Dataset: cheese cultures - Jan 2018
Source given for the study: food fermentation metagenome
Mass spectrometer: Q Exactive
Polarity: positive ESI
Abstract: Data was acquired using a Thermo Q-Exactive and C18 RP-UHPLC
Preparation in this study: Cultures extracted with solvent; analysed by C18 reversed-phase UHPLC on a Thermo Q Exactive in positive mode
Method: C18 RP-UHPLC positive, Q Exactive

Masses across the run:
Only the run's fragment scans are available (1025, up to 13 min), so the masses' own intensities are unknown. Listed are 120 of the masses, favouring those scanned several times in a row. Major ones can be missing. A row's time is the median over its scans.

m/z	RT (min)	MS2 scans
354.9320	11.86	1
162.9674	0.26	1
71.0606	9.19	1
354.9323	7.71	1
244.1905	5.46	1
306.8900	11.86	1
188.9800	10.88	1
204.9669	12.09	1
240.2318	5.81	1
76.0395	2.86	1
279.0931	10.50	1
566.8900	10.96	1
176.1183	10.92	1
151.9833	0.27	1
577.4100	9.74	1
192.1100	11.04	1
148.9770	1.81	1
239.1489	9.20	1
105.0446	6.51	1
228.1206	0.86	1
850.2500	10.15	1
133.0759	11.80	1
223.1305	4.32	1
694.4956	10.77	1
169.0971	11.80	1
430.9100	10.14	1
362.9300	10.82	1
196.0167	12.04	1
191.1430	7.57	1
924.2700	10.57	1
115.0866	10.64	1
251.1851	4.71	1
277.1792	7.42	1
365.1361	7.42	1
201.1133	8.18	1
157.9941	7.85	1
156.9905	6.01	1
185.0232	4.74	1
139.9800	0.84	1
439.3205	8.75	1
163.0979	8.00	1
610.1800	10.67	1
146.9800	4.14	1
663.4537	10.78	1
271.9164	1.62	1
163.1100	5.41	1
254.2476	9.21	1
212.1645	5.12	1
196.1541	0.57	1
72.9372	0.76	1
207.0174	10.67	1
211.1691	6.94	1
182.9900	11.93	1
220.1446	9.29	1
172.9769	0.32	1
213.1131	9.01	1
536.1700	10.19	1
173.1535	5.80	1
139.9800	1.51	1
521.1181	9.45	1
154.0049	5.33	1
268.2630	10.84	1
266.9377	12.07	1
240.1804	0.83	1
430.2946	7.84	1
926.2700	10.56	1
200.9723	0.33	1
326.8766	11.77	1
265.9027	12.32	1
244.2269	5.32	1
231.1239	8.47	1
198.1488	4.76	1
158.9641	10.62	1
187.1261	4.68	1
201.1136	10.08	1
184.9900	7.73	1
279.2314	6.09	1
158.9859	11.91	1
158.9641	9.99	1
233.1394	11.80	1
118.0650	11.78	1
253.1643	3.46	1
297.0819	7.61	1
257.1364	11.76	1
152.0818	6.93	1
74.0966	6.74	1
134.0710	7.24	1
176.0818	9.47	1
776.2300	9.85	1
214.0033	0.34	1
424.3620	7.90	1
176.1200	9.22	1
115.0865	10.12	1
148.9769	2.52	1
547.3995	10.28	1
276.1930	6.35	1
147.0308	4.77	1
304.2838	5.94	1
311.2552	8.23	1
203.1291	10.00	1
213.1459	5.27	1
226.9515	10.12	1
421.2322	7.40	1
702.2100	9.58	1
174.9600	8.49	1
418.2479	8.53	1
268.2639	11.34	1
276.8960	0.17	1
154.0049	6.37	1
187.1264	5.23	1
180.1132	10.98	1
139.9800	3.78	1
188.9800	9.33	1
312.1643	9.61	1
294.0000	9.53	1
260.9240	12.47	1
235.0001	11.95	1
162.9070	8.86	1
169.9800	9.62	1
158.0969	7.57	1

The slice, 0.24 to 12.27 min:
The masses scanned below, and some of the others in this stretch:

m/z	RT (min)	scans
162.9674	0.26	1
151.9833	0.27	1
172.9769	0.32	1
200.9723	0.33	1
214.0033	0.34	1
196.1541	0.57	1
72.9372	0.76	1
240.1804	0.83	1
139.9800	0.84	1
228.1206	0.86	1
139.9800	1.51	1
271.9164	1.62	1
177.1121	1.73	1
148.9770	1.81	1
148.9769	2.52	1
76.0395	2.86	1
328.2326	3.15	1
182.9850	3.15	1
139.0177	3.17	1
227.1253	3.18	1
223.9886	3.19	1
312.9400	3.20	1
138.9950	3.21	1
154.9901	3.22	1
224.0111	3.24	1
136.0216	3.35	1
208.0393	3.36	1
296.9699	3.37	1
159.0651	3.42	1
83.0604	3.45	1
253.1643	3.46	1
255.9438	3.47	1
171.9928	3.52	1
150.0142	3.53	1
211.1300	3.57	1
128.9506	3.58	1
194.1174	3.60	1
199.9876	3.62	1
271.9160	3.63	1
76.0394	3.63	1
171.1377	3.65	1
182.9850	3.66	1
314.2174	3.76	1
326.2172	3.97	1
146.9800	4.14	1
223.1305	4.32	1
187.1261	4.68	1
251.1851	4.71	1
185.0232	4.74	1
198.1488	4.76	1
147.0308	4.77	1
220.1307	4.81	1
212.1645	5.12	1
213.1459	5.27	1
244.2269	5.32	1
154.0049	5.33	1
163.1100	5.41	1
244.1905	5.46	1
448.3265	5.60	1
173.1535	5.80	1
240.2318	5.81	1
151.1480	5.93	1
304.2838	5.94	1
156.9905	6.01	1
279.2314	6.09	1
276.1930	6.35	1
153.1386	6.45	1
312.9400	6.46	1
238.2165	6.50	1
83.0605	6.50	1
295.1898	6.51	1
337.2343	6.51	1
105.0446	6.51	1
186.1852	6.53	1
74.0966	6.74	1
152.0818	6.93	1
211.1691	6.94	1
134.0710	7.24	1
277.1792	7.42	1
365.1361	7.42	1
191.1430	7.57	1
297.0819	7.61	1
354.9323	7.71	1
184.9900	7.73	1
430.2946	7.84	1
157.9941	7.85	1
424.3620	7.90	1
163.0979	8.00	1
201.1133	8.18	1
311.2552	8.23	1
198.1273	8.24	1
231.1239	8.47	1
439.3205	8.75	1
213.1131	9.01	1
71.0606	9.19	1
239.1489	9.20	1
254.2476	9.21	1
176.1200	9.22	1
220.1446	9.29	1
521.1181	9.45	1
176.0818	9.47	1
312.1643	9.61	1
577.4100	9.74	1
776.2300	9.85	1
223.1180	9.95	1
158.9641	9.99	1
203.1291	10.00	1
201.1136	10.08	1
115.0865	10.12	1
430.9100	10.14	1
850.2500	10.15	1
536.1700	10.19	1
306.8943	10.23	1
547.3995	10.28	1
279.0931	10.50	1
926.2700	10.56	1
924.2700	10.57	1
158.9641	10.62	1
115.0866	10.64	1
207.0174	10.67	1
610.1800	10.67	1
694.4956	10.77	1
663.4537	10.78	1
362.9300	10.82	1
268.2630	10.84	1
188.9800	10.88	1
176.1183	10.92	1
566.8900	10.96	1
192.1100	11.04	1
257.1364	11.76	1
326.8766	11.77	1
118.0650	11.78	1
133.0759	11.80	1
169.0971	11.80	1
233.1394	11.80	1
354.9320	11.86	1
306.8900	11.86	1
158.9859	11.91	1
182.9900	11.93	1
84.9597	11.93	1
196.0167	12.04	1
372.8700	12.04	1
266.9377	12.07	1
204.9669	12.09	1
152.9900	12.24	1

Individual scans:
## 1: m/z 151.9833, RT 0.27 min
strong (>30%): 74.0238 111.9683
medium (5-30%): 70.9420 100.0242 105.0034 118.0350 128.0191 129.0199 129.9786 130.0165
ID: Ion formula C3H6NO2S2+; adduct and structure open. May be an in-source fragment. Some main peaks are unassigned, so the spectrum may be mixed.

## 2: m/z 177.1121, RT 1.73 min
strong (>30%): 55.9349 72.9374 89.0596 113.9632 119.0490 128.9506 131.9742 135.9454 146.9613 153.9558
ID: Reads as inorganic or metal-containing ion.

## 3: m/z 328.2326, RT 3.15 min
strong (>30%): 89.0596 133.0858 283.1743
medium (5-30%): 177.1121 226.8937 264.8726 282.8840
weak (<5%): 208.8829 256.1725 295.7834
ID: Ion formula probably C14H34NO7+.
Structure candidates for C14H30O7 [M+NH4]+, most likely first: CCOCCOCCOCCOCCOCCOCCO 28%; CCC(O)COCCOCCOCCOCCOCCO 7%; none of these 65%

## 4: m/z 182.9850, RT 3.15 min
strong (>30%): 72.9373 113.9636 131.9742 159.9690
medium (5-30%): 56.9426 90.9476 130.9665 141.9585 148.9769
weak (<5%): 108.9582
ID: Reads as inorganic or metal-containing ion.

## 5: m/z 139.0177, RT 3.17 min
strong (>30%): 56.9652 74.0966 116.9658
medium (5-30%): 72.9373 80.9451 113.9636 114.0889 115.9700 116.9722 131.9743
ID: Reads as inorganic or metal-containing ion.

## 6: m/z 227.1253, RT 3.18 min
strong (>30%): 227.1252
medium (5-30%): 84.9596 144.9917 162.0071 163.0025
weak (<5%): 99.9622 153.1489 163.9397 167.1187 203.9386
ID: Reads as inorganic or metal-containing ion. This scan alone may not settle the call.

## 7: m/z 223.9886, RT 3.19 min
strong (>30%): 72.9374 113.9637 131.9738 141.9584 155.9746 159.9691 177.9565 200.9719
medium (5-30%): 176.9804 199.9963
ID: Reads as inorganic or metal-containing ion.

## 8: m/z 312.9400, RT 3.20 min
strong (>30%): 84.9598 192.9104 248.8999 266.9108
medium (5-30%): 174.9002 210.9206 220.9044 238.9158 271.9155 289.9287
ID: Reads as inorganic or metal-containing ion.

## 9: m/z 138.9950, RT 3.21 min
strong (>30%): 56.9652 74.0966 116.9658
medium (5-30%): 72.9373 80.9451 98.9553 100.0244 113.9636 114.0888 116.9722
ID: Reads as inorganic or metal-containing ion.

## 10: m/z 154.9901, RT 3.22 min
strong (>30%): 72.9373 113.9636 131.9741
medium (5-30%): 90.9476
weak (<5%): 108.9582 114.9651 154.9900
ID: Reads as inorganic or metal-containing ion.

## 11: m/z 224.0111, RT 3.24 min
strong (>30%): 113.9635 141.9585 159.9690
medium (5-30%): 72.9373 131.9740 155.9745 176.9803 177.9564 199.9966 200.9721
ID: Reads as inorganic or metal-containing ion.

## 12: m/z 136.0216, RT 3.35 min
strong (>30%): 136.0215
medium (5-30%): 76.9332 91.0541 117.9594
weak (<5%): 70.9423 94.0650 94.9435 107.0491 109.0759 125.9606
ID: Reads as inorganic or metal-containing ion. This scan alone may not settle the call.

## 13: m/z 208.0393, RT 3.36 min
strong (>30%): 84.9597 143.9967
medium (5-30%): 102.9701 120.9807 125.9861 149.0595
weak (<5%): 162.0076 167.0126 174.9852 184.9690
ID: Reads as calcium adduct ion (CaC7H10N3O2+).

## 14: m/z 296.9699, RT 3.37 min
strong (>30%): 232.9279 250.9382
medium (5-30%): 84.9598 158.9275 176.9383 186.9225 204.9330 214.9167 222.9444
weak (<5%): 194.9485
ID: Reads as inorganic or metal-containing ion.

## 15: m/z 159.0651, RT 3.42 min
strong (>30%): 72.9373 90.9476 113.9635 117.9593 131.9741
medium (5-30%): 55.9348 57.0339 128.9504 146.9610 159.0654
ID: Ion formula probably C7H11O4+. The call may need more than this one scan. Some main peaks are unassigned, so the spectrum may be mixed.

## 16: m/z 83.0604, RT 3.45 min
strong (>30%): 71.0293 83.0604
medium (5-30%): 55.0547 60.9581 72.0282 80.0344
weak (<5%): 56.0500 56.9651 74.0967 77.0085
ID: Ion C4H7N2+, likely [M+H]+ of C4H6N2; structure open. Some main peaks are unassigned, so the spectrum may be mixed.

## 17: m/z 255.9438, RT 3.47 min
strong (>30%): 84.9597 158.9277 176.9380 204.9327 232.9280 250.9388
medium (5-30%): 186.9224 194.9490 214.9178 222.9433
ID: Reads as inorganic or metal-containing ion.

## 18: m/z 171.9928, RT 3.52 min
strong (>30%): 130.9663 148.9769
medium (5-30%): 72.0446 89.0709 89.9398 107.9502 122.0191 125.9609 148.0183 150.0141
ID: Reads as inorganic or metal-containing ion.

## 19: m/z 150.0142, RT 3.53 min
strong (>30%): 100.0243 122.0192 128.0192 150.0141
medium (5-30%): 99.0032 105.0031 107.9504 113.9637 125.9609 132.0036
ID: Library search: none. No formula scored well. Precursor loses H2O to 132.0036, CO to 122.0192.

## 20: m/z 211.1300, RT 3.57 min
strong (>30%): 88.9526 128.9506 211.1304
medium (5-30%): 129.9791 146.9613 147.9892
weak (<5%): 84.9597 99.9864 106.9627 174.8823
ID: Reads as inorganic or metal-containing ion.

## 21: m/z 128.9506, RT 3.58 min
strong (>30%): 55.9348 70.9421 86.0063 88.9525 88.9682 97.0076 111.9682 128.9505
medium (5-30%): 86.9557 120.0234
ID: Reads as inorganic or metal-containing ion.

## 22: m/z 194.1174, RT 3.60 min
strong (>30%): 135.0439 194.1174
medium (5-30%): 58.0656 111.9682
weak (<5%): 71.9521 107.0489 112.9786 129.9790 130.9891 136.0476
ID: Ion C11H16NO2+, likely [M]+ of C11H16NO2; structure open.
Structure candidates for C11H16NO2 [M]+, most likely first: (4-carboxyphenyl)methyl-trimethylazanium, C[N+](C)(C)Cc1ccc(C(=O)O)cc1 48%; (3-carboxyphenyl)methyl-trimethylazanium, C[N+](C)(C)Cc1cccc(C(=O)O)c1 3%; none of these 49%

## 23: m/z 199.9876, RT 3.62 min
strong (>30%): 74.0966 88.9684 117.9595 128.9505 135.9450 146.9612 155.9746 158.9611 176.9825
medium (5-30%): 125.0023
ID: Reads as inorganic or metal-containing ion.

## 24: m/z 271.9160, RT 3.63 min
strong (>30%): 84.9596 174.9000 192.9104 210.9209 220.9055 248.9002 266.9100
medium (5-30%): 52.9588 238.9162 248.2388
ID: Reads as inorganic or metal-containing ion.

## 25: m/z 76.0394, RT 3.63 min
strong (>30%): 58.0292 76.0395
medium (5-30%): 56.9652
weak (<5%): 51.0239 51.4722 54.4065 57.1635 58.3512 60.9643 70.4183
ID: Ion formula C2H6NO2+; adduct and structure open.
Structure candidates for C2H5NO2 [M+H]+, most likely first: Glycine, NCC(=O)O 8%; 2-hydroxyacetamide, NC(=O)CO 6%; Acetohydroxamic acid, CC(=O)NO 3%; Methyl carbamate, COC(N)=O 3%; none of these 80%

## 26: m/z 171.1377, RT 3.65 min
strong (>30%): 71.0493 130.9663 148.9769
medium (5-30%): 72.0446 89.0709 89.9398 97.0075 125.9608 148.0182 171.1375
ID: Ion formula C10H19O2+; adduct and structure open. Some main peaks are unassigned, so the spectrum may be mixed.

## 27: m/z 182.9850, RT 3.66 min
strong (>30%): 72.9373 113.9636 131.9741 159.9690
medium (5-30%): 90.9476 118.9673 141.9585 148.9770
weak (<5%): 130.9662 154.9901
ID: Reads as inorganic or metal-containing ion.

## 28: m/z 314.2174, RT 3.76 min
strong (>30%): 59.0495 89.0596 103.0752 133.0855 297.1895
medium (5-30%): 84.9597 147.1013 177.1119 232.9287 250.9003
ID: Peaks explained: 103.0752 C5H11O2+, 89.0596 C4H9O2+, 59.0495 C3H7O+. Likely hexaethylene glycol monomethyl ether, COCCOCCOCCOCCOCCOCCO (C13H28O7, [M+NH4]+). Likely class: Organooxygen compounds.
Structure candidates for C13H28O7 [M+NH4]+, most likely first: hexaethylene glycol monomethyl ether, COCCOCCOCCOCCOCCOCCO 78%; none of these 22%

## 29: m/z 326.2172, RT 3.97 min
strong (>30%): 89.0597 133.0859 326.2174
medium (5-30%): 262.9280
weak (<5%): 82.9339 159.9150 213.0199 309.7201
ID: Ion C14H32NO7+, likely [M+NH4]+ of C14H28O7; structure open. This scan alone may not settle the call.
Structure candidates, most likely first: 21-Crown-7, C1COCCOCCOCCOCCOCCOCCO1 as [M+NH4]+ 41%; C=COCCOCCOCCOCCOCCOCCO as [M+NH4]+ 10%; 2-methyl-1,3,6,9,12,15,18-heptaoxacycloicosane, CC1OCCOCCOCCOCCOCCOCCO1 as [M+NH4]+ 6%; NCCOCCOCCOCCOCCOCCOCCO as [M+H]+ 3%; none of these 40%

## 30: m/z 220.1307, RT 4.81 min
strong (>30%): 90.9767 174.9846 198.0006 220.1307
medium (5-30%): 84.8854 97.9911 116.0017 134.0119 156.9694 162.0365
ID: Ion formula C11H19NNaO2+; adduct and structure open. This ion alone may not settle the call. Some main peaks are unassigned, so the spectrum may be mixed.

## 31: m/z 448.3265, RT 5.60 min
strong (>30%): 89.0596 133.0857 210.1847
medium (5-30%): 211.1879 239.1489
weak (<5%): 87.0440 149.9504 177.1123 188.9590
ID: Ion formula probably C23H46NO7+.

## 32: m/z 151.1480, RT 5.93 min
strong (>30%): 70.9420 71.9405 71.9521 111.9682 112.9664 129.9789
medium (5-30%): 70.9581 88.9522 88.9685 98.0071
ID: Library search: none. No formula scored well.

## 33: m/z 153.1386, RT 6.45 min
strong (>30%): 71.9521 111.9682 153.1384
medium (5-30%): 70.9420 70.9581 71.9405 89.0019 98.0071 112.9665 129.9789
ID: Ion formula probably C9H17N2+. This ion alone may not settle the call. Some main peaks are unassigned, so the spectrum may be mixed.

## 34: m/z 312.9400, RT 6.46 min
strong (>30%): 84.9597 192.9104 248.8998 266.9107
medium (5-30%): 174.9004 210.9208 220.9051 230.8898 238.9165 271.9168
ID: Reads as inorganic or metal-containing ion.

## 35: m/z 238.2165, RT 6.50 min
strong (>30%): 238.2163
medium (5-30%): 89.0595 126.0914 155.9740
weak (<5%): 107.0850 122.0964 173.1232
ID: Ion formula probably C15H28NO+.

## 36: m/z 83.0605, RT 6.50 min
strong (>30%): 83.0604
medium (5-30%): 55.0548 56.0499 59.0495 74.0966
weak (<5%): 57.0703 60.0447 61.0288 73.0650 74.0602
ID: Ion formula probably C4H7N2+.

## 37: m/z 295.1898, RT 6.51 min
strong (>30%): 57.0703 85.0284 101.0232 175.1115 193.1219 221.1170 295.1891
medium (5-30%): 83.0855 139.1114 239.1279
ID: Peaks explained: 221.1170 C13H17O3+, 193.1219 C12H17O2+, 175.1115 C12H15O+, 101.0232 C4H5O3+, 85.0284 C4H5O2+, 57.0703 C4H9+. Ion C17H27O4+, likely [M+H]+ of C17H26O4; structure open.

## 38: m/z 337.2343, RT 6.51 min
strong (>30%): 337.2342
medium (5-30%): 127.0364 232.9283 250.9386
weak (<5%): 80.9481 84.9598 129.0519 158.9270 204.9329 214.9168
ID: Ion formula probably C18H34NaO4+. This ion alone may not settle the call.

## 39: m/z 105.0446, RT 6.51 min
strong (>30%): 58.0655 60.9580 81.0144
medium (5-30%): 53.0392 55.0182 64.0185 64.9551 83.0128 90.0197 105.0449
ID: Ion formula probably C6H5N2+. The call may need more than this one scan. Some main peaks are unassigned, so the spectrum may be mixed.

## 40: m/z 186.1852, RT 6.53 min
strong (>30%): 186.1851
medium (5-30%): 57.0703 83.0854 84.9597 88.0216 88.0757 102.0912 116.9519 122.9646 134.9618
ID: Assigned ions: 102.0912 C5H12NO+, 88.0757 C4H10NO+, 83.0854 C6H11+, 57.0703 C4H9+. Ion C11H24NO+, likely [M+H]+ of C11H23NO; structure open.

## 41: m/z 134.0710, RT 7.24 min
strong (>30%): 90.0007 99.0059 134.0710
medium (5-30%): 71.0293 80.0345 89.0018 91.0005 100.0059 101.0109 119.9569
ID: Ion formula probably C7H8N3+. May be an in-source fragment. Some main peaks are unassigned, so the spectrum may be mixed.

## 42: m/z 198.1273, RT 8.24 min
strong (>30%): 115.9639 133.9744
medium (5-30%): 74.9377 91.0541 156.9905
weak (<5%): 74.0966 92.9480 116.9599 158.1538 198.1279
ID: Ion formula C14H16N+; adduct and structure open. Some main peaks are unassigned, so the spectrum may be mixed.

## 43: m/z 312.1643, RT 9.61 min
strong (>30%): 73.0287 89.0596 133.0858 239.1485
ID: Ion C12H26NO8+, likely [M+NH4]+ of C12H22O8; structure open. Likely class: Carboxylic acids and derivatives.
Structure candidates for C12H22O8 [M+NH4]+, most likely first: O=COCCOCCOCCOCCOCCOC=O (in silico) 18%; none of these 82%

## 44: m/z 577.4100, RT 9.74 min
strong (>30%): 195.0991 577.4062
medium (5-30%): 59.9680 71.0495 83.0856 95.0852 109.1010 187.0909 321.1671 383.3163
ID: Ion formula probably C32H58NaO7+.

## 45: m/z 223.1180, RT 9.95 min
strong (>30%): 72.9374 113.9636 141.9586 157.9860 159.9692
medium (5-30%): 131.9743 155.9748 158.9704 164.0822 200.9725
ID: Ion formula probably C9H19O6+. Some main peaks are unassigned, so the spectrum may be mixed.

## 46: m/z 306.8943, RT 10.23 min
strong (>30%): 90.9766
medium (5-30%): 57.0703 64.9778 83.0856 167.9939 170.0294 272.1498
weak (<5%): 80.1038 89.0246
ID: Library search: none. No formula scored well.

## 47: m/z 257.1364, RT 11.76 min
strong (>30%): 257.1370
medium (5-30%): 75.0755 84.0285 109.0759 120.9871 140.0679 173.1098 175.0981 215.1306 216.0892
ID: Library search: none. No formula scored well.

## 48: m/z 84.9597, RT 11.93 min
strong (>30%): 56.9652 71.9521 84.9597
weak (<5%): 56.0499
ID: Reads as inorganic or metal-containing ion.

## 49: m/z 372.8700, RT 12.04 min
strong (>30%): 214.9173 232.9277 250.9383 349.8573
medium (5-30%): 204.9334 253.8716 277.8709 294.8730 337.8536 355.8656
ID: Reads as inorganic or metal-containing ion.

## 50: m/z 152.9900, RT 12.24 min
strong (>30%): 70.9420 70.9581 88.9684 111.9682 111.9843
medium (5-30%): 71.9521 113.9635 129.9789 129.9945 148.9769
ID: Reads as inorganic or metal-containing ion.

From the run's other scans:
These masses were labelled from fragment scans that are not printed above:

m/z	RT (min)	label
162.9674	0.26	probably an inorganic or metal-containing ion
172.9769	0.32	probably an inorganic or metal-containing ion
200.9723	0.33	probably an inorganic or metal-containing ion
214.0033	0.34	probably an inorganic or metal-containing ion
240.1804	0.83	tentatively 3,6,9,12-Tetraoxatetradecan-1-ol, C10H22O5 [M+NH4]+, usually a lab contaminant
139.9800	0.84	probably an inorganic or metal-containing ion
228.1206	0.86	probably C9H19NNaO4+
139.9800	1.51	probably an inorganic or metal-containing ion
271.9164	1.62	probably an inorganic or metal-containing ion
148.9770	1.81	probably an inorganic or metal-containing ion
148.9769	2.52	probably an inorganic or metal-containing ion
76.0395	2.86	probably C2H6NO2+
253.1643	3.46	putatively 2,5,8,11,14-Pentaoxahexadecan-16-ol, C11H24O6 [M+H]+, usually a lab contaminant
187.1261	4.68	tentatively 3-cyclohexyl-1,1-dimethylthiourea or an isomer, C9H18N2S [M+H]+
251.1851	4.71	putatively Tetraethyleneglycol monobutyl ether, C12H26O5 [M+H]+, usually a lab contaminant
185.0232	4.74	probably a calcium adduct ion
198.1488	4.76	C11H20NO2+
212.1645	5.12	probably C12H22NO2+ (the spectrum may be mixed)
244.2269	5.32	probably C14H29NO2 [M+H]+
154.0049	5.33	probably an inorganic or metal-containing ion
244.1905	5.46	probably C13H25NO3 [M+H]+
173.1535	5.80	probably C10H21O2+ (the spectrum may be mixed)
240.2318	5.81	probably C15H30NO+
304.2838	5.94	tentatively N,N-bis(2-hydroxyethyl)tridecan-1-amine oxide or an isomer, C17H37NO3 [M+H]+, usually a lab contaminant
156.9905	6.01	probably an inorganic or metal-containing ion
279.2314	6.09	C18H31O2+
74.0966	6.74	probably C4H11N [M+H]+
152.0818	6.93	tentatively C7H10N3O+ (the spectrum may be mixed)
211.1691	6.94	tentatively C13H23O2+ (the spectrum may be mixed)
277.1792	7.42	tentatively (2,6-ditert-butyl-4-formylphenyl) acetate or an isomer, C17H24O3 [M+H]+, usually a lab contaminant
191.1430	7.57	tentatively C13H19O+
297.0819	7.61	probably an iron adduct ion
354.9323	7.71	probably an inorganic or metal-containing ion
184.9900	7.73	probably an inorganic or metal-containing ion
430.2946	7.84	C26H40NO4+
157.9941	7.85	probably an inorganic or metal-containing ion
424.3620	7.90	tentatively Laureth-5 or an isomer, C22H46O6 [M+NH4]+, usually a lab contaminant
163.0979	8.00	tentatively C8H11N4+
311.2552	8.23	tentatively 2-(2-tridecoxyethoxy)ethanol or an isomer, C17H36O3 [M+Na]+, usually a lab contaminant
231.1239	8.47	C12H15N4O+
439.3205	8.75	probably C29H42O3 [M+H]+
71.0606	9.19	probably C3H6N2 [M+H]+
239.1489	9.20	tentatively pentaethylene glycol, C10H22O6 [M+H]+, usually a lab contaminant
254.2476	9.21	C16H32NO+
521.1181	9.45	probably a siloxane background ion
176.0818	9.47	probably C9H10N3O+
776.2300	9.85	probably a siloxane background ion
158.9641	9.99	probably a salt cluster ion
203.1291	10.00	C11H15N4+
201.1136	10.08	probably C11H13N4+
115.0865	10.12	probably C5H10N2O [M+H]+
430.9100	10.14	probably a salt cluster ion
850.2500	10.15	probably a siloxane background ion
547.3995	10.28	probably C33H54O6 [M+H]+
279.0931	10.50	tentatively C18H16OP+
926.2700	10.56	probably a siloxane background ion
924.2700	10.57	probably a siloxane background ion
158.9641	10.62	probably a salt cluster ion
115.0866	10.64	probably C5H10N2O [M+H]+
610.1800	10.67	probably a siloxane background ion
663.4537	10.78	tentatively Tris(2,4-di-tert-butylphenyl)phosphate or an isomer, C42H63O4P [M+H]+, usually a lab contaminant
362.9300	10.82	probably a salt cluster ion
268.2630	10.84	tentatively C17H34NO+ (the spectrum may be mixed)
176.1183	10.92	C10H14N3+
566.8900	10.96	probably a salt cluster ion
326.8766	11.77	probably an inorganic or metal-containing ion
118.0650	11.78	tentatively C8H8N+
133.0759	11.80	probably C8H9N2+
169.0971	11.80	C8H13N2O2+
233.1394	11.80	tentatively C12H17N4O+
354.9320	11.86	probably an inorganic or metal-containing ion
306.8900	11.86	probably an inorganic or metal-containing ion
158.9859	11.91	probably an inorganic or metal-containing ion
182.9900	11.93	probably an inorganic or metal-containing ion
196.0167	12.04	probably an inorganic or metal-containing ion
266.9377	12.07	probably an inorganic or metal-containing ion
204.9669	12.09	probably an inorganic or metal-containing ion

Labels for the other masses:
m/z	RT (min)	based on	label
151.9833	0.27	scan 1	probably C3H6NO2S2+ (the spectrum may be mixed)
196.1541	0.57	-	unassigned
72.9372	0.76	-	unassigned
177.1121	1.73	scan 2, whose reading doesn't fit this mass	unassigned
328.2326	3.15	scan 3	tentatively C14H34NO7+
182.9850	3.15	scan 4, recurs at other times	probably an inorganic or metal-containing ion (perhaps background, or a peak's tail)
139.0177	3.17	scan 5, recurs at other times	probably an inorganic or metal-containing ion (perhaps background, or a peak's tail)
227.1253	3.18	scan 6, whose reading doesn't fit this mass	unassigned
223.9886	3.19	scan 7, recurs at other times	probably an inorganic or metal-containing ion (perhaps background, or a peak's tail)
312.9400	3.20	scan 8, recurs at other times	probably an inorganic or metal-containing ion (perhaps background, or a peak's tail)
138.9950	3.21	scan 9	probably an inorganic or metal-containing ion
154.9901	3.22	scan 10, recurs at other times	probably an inorganic or metal-containing ion (perhaps background, or a peak's tail)
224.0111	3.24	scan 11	probably an inorganic or metal-containing ion
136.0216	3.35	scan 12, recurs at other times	probably an inorganic or metal-containing ion (perhaps background, or a peak's tail)
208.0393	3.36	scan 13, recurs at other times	probably a calcium adduct ion (perhaps background, or a peak's tail)
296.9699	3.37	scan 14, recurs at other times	probably an inorganic or metal-containing ion (perhaps background, or a peak's tail)
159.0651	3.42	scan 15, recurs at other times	tentatively C7H11O4+ (the spectrum may be mixed) (perhaps background, or a peak's tail)
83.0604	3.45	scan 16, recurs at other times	probably C4H6N2 [M+H]+ (the spectrum may be mixed) (perhaps background, or a peak's tail)
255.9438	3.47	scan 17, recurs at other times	probably an inorganic or metal-containing ion (perhaps background, or a peak's tail)
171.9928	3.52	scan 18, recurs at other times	probably an inorganic or metal-containing ion (perhaps background, or a peak's tail)
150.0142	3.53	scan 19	unassigned
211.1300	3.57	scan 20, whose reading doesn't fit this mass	unassigned
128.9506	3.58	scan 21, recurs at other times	probably an inorganic or metal-containing ion (perhaps background, or a peak's tail)
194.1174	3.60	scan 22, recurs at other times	probably C11H16NO2 [M]+ (perhaps background, or a peak's tail)
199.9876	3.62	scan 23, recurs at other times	probably an inorganic or metal-containing ion (perhaps background, or a peak's tail)
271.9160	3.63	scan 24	probably an inorganic or metal-containing ion
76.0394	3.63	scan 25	C2H6NO2+
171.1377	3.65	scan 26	probably C10H19O2+ (the spectrum may be mixed)
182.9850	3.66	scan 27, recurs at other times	probably an inorganic or metal-containing ion (perhaps background, or a peak's tail)
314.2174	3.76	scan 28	likely hexaethylene glycol monomethyl ether, C13H28O7 [M+NH4]+, usually a lab contaminant
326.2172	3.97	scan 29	probably C14H28O7 [M+NH4]+
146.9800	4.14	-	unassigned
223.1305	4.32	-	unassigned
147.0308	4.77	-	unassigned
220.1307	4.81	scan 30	probably C11H19NNaO2+ (the spectrum may be mixed)
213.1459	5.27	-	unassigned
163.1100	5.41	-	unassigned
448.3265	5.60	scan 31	tentatively C23H46NO7+
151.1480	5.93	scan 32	unassigned
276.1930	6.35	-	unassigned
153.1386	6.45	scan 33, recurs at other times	tentatively C9H17N2+ (the spectrum may be mixed) (perhaps background, or a peak's tail)
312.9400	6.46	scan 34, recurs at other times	probably an inorganic or metal-containing ion (perhaps background, or a peak's tail)
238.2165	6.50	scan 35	tentatively C15H28NO+
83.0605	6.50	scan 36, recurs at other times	tentatively C4H7N2+ (perhaps background, or a peak's tail)
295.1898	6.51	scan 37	probably C17H26O4 [M+H]+
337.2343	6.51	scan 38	tentatively C18H34NaO4+
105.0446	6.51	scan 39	tentatively C6H5N2+ (the spectrum may be mixed)
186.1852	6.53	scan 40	probably C11H23NO [M+H]+
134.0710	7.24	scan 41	tentatively C7H8N3+ (the spectrum may be mixed)
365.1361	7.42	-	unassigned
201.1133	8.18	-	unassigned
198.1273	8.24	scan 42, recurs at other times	probably C14H16N+ (the spectrum may be mixed) (perhaps background, or a peak's tail)
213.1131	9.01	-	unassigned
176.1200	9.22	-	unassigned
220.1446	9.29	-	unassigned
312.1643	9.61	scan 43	probably C12H22O8 [M+NH4]+
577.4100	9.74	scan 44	tentatively C32H58NaO7+
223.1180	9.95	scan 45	tentatively C9H19O6+ (the spectrum may be mixed)
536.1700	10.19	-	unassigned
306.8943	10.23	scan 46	unassigned
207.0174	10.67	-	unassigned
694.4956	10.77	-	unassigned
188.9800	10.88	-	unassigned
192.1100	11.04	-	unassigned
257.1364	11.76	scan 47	unassigned
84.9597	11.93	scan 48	probably an inorganic or metal-containing ion
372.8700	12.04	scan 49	probably an inorganic or metal-containing ion
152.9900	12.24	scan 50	probably an inorganic or metal-containing ion